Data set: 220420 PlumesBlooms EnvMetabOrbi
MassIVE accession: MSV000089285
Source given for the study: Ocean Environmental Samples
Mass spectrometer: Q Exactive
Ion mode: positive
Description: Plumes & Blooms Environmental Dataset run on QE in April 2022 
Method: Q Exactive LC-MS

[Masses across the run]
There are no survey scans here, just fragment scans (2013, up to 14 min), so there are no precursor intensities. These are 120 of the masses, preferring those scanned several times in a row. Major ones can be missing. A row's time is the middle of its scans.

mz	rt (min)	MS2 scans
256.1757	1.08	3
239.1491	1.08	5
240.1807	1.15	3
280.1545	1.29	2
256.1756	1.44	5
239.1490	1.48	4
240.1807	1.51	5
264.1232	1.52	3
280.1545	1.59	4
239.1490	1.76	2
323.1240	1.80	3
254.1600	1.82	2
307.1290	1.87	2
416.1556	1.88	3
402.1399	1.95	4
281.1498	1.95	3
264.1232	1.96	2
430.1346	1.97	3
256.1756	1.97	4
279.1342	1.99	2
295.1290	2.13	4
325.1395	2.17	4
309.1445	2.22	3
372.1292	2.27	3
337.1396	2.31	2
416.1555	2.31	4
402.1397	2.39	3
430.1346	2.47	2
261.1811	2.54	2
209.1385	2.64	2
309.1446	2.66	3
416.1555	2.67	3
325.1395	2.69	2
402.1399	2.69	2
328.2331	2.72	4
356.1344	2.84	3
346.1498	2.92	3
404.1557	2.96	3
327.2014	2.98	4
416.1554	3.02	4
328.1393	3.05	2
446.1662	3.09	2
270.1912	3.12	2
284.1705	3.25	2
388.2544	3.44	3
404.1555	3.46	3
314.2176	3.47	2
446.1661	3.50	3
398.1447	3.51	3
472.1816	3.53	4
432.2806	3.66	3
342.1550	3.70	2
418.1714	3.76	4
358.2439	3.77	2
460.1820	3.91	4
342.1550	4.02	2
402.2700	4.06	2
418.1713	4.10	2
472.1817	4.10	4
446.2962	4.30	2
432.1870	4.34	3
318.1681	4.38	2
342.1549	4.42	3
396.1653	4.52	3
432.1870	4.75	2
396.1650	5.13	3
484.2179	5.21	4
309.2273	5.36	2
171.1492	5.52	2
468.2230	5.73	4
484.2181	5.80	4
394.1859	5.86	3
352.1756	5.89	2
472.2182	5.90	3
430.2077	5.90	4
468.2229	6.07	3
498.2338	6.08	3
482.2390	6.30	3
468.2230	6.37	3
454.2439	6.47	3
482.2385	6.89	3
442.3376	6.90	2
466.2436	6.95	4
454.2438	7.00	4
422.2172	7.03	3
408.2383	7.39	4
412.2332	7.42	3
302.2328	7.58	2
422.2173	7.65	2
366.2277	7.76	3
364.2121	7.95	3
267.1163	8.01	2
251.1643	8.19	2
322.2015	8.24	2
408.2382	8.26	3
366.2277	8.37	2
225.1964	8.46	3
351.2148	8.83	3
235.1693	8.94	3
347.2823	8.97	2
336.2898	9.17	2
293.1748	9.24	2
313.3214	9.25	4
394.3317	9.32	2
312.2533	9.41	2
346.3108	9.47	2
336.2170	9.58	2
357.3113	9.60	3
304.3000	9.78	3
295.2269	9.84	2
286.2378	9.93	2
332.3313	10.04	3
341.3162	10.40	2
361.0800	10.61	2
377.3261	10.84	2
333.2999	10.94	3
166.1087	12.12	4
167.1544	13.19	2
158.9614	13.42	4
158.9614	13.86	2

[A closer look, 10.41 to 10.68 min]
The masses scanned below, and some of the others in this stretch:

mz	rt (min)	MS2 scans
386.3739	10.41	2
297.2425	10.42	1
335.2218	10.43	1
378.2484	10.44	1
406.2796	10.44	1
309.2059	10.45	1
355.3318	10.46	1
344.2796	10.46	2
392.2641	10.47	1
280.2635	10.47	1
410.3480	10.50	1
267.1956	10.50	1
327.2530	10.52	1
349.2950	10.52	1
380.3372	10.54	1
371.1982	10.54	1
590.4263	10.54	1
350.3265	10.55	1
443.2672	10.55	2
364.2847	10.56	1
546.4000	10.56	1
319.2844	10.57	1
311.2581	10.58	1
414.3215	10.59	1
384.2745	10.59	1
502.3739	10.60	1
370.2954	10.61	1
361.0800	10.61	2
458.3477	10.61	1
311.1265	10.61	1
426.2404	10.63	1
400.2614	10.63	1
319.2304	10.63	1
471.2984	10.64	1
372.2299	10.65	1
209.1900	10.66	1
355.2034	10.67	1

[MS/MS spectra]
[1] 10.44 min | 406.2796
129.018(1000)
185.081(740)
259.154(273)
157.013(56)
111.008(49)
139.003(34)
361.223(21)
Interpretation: C20H40NO7+; most likely C20H36O7 as [M+NH4]+. No structure assigned. Confidence 0.99. Class: Carboxylic acids and derivatives.
Candidates for C20H36O7 [M+NH4]+, with the chance of each: CCCCCCOC(=O)C(O)(CC(=O)OCCCC)CC(=O)OCCCC, p=0.28; CCCCCCOC(=O)CC(O)(CC(=O)OCCCC)C(=O)OCCCC (in silico), p=0.15; tributyl 2-ethoxypropane-1,2,3-tricarboxylate, CCCCOC(=O)CC(CC(=O)OCCCC)(OCC)C(=O)OCCCC, p=0.04; not listed, p=0.53
Peak assignments: 259.154: C13H23O5+; 185.081: C9H13O4+; 157.013: C6H5O5+; 129.018: C5H5O4+; 111.008: C5H3O3+

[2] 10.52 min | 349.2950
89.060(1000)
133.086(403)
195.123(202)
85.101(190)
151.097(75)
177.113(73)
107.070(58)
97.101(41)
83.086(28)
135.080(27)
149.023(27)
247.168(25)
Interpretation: C19H41O5+; most likely C19H40O5 as [M+H]+. No structure assigned. Confidence 0.99. Class: Organooxygen compounds.
Candidates for C19H40O5 [M+H]+, with the chance of each: 2-[2-[2-(2-undecoxyethoxy)ethoxy]ethoxy]ethanol, CCCCCCCCCCCOCCOCCOCCOCCO, p=0.43; 2-[2-[2-[2-(3-methyldecoxy)ethoxy]ethoxy]ethoxy]ethanol, CCCCCCCC(C)CCOCCOCCOCCOCCO, p=0.06; 2-[2-[2-[2-(2-methyldecoxy)ethoxy]ethoxy]ethoxy]ethanol, CCCCCCCCC(C)COCCOCCOCCOCCO, p=0.05; 2-[2-[2-[2-(9-methyldecoxy)ethoxy]ethoxy]ethoxy]ethanol, CC(C)CCCCCCCCOCCOCCOCCOCCO, p=0.04; 2-[2-[2-[2-(4-methyldecoxy)ethoxy]ethoxy]ethoxy]ethanol, CCCCCCC(C)CCCOCCOCCOCCOCCO, p=0.03; not listed, p=0.39
Peak assignments: 195.123: C8H19O5+; 151.097: C6H15O4+; 107.070: C4H11O3+; 97.101: C7H13+; 85.101: C6H13+

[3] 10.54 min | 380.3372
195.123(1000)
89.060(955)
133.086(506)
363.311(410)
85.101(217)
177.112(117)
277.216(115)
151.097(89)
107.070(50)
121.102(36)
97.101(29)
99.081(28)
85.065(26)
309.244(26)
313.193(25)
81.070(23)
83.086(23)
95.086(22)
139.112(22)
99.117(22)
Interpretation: [M+NH4]+ of C20H42O5: 3,6,9,12-Tetraoxatetracosan-1-ol, CCCCCCCCCCCCOCCOCCOCCOCCO, or an isomer much like it. Confidence 0.90.
Candidates for C20H42O5 [M+NH4]+, with the chance of each: 3,6,9,12-Tetraoxatetracosan-1-ol, CCCCCCCCCCCCOCCOCCOCCOCCO, p=0.41; 2-[2-[2-[2-(3-methylundecoxy)ethoxy]ethoxy]ethoxy]ethanol, CCCCCCCCC(C)CCOCCOCCOCCOCCO, p=0.06; not listed, p=0.53
Peak assignments: 363.311: C20H43O5+ loss of NH3; 195.123: C8H19O5+; 151.097: C6H15O4+; 107.070: C4H11O3+; 85.101: C6H13+

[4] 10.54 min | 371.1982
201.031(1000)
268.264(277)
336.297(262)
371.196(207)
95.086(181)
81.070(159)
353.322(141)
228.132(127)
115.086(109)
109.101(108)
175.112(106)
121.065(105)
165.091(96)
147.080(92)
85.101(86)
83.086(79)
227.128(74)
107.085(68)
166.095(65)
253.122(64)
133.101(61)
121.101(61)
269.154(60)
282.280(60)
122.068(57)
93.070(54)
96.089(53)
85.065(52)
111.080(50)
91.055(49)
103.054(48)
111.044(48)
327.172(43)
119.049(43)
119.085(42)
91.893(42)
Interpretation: Low-mass fragments fit 165.091 C10H13O2+, 133.101 C10H13+, 121.101 C9H13+, 121.065 C8H9O+, 115.086 C5H11N2O+, 111.080 C7H11O+, 109.101 C8H13+, 107.085 C8H11+, 95.086 C7H11+, 93.070 C7H9+, 85.101 C6H13+, 85.065 C5H9O+, 83.086 C6H11+, 81.070 C6H9+.

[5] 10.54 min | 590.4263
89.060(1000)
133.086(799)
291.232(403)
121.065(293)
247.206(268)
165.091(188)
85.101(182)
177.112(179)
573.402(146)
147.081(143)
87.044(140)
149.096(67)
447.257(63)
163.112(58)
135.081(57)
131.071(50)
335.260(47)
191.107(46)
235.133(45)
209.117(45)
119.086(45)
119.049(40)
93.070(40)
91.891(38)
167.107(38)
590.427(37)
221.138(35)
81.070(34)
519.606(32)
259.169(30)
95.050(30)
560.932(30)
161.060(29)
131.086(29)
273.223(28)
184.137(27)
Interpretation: Tentatively CCCCCCCCCc1ccc(OCCOCCOCCOCCOCCOCCOCCOCCO)cc1 or a related isomer (C31H56O9, [M+NH4]+). Confidence 0.52. Class: Phenol ethers.
Candidates for C31H56O9 [M+NH4]+, with the chance of each: CCCCCCCCCc1ccc(OCCOCCOCCOCCOCCOCCOCCOCCO)cc1, p=0.30; CCCCCCC(C)(C)c1ccc(OCCOCCOCCOCCOCCOCCOCCOCCO)cc1, p=0.20; not listed, p=0.50
Peak assignments: 590.427: C31H60NO9+ (precursor); 573.402: C31H57O9+ loss of NH3; 291.232: C19H31O2+; 247.206: C17H27O+; 235.133: C14H19O3+; 209.117: C12H17O3+; 191.107: C12H15O2+; 165.091: C10H13O2+; 163.112: C11H15O+; 149.096: C10H13O+; 147.081: C10H11O+; 135.081: C9H11O+; 131.071: C6H11O3+; 121.065: C8H9O+; 119.086: C9H11+; 87.044: C4H7O2+; 85.101: C6H13+

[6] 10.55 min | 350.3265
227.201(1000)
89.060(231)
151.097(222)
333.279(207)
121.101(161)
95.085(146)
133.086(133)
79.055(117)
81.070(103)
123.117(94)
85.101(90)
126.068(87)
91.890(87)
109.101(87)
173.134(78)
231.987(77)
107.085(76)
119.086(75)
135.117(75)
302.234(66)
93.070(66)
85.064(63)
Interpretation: C19H44NO4+; most likely C19H40O4 as [M+NH4]+. No structure assigned.

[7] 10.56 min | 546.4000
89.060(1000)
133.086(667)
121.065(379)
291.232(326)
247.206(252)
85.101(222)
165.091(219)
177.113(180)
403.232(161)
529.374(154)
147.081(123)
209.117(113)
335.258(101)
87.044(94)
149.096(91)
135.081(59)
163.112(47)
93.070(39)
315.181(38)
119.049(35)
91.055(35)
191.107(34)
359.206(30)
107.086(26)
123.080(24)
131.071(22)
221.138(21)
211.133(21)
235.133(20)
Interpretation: Tentatively CCCCCCCCCc1ccc(OCCOCCOCCOCCOCCOCCOCCO)cc1 or a related isomer (C29H52O8, [M+NH4]+). Confidence 0.52. Class: Benzene and substituted derivatives.
Candidates for C29H52O8 [M+NH4]+, with the chance of each: CCCCCCCCCc1ccc(OCCOCCOCCOCCOCCOCCOCCO)cc1, p=0.22; CCCCCCC(C)(C)c1ccc(OCCOCCOCCOCCOCCOCCOCCO)cc1, p=0.18; not listed, p=0.60
Peak assignments: 529.374: C29H53O8+ loss of NH3; 403.232: C20H35O8+; 291.232: C19H31O2+; 247.206: C17H27O+; 209.117: C12H17O3+; 165.091: C10H13O2+; 163.112: C11H15O+; 149.096: C10H13O+; 147.081: C10H11O+; 135.081: C9H11O+; 121.065: C8H9O+; 87.044: C4H7O2+; 85.101: C6H13+

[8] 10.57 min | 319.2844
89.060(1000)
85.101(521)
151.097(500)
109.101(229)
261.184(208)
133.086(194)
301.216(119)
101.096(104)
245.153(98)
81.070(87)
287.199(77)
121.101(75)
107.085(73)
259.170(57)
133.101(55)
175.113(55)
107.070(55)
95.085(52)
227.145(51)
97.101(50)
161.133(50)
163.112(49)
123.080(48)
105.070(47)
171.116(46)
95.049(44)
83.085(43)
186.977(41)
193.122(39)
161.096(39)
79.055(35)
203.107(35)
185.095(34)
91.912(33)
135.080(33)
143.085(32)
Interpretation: [M+H]+ of C18H38O4; probably Triethylene Glycol Monododecyl Ether, CCCCCCCCCCCCOCCOCCOCCO or a near isomer. Confidence 0.84.
Candidates for C18H38O4 [M+H]+, with the chance of each: Triethylene Glycol Monododecyl Ether, CCCCCCCCCCCCOCCOCCOCCO, p=0.38; not listed, p=0.62
Peak assignments: 161.133: C12H17+; 151.097: C6H15O4+; 133.101: C10H13+; 123.080: C8H11O+; 121.101: C9H13+; 109.101: C8H13+; 107.085: C8H11+; 107.070: C4H11O3+; 105.070: C8H9+; 101.096: C6H13O+; 97.101: C7H13+; 95.085: C7H11+; 95.049: C6H7O+; 85.101: C6H13+; 83.085: C6H11+; 81.070: C6H9+

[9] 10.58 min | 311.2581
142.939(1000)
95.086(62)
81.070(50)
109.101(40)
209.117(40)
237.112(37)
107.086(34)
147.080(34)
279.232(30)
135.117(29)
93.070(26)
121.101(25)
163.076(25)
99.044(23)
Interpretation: Low-mass fragments fit 95.086 C7H11+, 81.070 C6H9+.

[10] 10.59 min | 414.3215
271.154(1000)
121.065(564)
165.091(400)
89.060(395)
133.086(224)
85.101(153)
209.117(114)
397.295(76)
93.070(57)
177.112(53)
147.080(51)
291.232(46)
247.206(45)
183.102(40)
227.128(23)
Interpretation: C23H44NO5+; most likely C23H40O5 as [M+NH4]+. No structure assigned. Confidence 1.00.
Peak assignments: 397.295: C23H41O5+ loss of NH3; 271.154: C14H23O5+; 209.117: C12H17O3+; 165.091: C10H13O2+; 147.080: C10H11O+; 121.065: C8H9O+; 93.070: C7H9+; 85.101: C6H13+

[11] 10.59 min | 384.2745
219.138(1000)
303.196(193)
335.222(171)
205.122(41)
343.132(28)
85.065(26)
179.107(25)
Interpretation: C21H38NO5+; most likely C21H34O5 as [M+NH4]+. No structure assigned. Much of the strong signal is not assigned to this ion.

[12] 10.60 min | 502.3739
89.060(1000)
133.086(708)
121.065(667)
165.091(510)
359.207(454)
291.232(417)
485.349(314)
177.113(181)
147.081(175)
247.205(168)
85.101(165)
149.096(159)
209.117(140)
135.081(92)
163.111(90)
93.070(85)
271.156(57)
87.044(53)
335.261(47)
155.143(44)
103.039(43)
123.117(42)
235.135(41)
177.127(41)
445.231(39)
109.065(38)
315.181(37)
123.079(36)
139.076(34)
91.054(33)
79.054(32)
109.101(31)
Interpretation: C27H52NO7+; most likely C27H48O7 as [M+NH4]+. No structure assigned. Confidence 1.00. Class: Benzene and substituted derivatives.
Candidates for C27H48O7 [M+NH4]+, with the chance of each: CCCCCCC(C)(C)c1ccc(OCCOCCOCCOCCOCCOCCO)cc1, p=0.21; CCCCCCCCCc1ccc(OCCOCCOCCOCCOCCOCCO)cc1, p=0.14; not listed, p=0.65
Peak assignments: 485.349: C27H49O7+ loss of NH3; 359.207: C18H31O7+; 247.205: C17H27O+; 209.117: C12H17O3+; 165.091: C10H13O2+; 163.111: C11H15O+; 155.143: C10H19O+; 149.096: C10H13O+; 147.081: C10H11O+; 135.081: C9H11O+; 123.117: C9H15+; 121.065: C8H9O+; 103.039: C4H7O3+; 93.070: C7H9+; 87.044: C4H7O2+; 85.101: C6H13+

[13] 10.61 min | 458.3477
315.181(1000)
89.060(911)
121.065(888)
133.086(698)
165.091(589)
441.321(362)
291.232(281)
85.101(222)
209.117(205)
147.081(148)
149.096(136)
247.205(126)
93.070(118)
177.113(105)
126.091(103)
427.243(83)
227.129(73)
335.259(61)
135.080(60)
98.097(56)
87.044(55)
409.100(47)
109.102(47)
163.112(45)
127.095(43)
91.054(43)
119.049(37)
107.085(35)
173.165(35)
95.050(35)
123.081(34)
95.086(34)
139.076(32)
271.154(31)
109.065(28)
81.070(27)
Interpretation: Composition C25H48NO6+; not identified further. Confidence 1.00.
Peak assignments: 441.321: C25H45O6+ loss of NH3; 315.181: C16H27O6+; 247.205: C17H27O+; 227.129: C12H19O4+; 209.117: C12H17O3+; 165.091: C10H13O2+; 163.112: C11H15O+; 149.096: C10H13O+; 147.081: C10H11O+; 135.080: C9H11O+; 121.065: C8H9O+; 109.102: C8H13+; 93.070: C7H9+; 91.054: C7H7+; 87.044: C4H7O2+; 85.101: C6H13+

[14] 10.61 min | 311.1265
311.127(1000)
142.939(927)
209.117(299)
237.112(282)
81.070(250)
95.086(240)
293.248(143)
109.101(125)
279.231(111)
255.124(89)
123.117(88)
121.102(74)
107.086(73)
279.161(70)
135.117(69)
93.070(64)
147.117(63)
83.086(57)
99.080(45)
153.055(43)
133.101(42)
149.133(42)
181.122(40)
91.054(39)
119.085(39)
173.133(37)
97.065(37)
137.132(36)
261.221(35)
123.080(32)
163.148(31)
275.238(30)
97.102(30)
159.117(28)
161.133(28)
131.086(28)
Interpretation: Low-mass fragments fit 147.117 C11H15+, 135.117 C10H15+, 123.117 C9H15+, 109.101 C8H13+, 107.086 C8H11+, 95.086 C7H11+, 93.070 C7H9+, 83.086 C6H11+, 81.070 C6H9+.

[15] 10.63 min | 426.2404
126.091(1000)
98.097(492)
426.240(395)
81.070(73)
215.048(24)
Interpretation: Tentative formulas, best first: C22H37NO5P+ 0.72; C27H33NNaO2+ 0.09. The first would be C22H36NO5P as [M+H]+. Assuming C22H37NO5P+: peaks explained: 126.091 C7H12NO+, 98.097 C6H12N+, 81.070 C6H9+.

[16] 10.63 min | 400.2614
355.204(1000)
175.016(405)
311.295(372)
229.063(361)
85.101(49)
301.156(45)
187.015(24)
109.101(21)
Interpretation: Tentative formulas, best first: C21H39NO4P+ 0.73. Assuming C21H39NO4P+: fragment formulas: 355.204 C19H32O4P+, 301.156 C15H26O4P+, 229.063 C10H14O4P+, 175.016 C6H8O4P+, 85.101 C6H13+. Precursor loses C2H7N to 355.204.

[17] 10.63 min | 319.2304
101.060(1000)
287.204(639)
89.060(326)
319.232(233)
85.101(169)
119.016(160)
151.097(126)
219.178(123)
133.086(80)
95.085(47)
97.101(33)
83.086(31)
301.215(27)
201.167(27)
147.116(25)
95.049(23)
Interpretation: C17H35O3S+; most likely C17H34O3S as [M+H]+. No structure assigned. Confidence 0.98. Class: Fatty Acyls.
Candidates for C17H34O3S [M+H]+, with the chance of each: methyl 3-dodecylsulfinylbutanoate, CCCCCCCCCCCCS(=O)C(C)CC(=O)OC, p=0.18; methyl 3-dodecylsulfinyl-2-methylpropanoate, CCCCCCCCCCCCS(=O)CC(C)C(=O)OC, p=0.13; not listed, p=0.69
Peak assignments: 319.232: C17H35O3S+ (precursor); 287.204: C16H31O2S+ loss of CH4O; 219.178: C12H27OS+; 119.016: C4H7O2S+; 101.060: C5H9O2+; 95.085: C7H11+; 85.101: C6H13+

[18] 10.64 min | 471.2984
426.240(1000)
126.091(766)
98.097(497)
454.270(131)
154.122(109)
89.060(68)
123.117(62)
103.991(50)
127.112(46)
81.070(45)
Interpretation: Tentative formulas, best first: C29H40N2NaO2+ 0.38; C25H44ClN2O4+ 0.13; C26H44KN2O3+ 0.11. Precursor loses C2H7N to 426.240. Low-mass fragments fit 154.122 C9H16NO+, 126.091 C7H12NO+, 123.117 C9H15+, 98.097 C6H12N+, 89.060 C4H9O2+.

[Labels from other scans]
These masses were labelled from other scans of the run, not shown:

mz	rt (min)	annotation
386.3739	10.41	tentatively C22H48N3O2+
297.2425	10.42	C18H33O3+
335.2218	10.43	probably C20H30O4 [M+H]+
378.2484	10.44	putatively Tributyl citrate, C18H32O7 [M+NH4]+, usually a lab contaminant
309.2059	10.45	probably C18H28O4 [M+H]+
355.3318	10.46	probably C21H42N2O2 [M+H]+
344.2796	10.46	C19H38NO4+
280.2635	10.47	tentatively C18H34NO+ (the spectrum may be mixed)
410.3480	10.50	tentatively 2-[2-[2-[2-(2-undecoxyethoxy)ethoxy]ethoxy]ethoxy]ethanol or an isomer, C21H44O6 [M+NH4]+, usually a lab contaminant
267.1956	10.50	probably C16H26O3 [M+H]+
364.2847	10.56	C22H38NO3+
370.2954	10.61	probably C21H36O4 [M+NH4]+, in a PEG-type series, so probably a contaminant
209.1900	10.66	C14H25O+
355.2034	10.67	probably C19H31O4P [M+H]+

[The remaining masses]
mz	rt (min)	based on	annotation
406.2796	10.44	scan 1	probably C20H36O7 [M+NH4]+
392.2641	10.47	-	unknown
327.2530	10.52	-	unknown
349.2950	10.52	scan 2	probably C19H40O5 [M+H]+
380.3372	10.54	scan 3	3,6,9,12-Tetraoxatetracosan-1-ol or an isomer, C20H42O5 [M+NH4]+, usually a lab contaminant
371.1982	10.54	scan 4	unknown
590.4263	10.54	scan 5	tentatively CCCCCCCCCc1ccc(OCCOCCOCCOCCOCCOCCOCCOCCO)cc1 or an isomer, C31H56O9 [M+NH4]+, usually a lab contaminant
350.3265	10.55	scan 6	probably C19H40O4 [M+NH4]+
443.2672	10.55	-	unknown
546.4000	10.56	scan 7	tentatively CCCCCCCCCc1ccc(OCCOCCOCCOCCOCCOCCOCCO)cc1 or an isomer, C29H52O8 [M+NH4]+, usually a lab contaminant
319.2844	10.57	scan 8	likely Triethylene Glycol Monododecyl Ether or an isomer, C18H38O4 [M+H]+, usually a lab contaminant
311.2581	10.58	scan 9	unknown
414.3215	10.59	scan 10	probably C23H40O5 [M+NH4]+, in a PEG-type series, so probably a contaminant
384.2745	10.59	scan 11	probably C21H34O5 [M+NH4]+ (the spectrum may be mixed)
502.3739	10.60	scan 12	probably C27H48O7 [M+NH4]+, in a PEG-type series, so probably a contaminant
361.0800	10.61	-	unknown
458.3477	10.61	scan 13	C25H48NO6+, in a PEG-type series, so probably a contaminant
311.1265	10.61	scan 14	unknown
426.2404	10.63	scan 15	unknown
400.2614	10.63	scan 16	unknown
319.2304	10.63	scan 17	probably C17H34O3S [M+H]+
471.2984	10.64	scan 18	unknown
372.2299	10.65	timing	probably [M+NH4]+ of the molecule that gives 355.2034 (C19H31O4P)

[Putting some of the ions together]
- At 10.67 min, 2 masses probably come from one molecule, C19H31O4P: 355.2034 [M+H]+ and 372.2299 [M+NH4]+.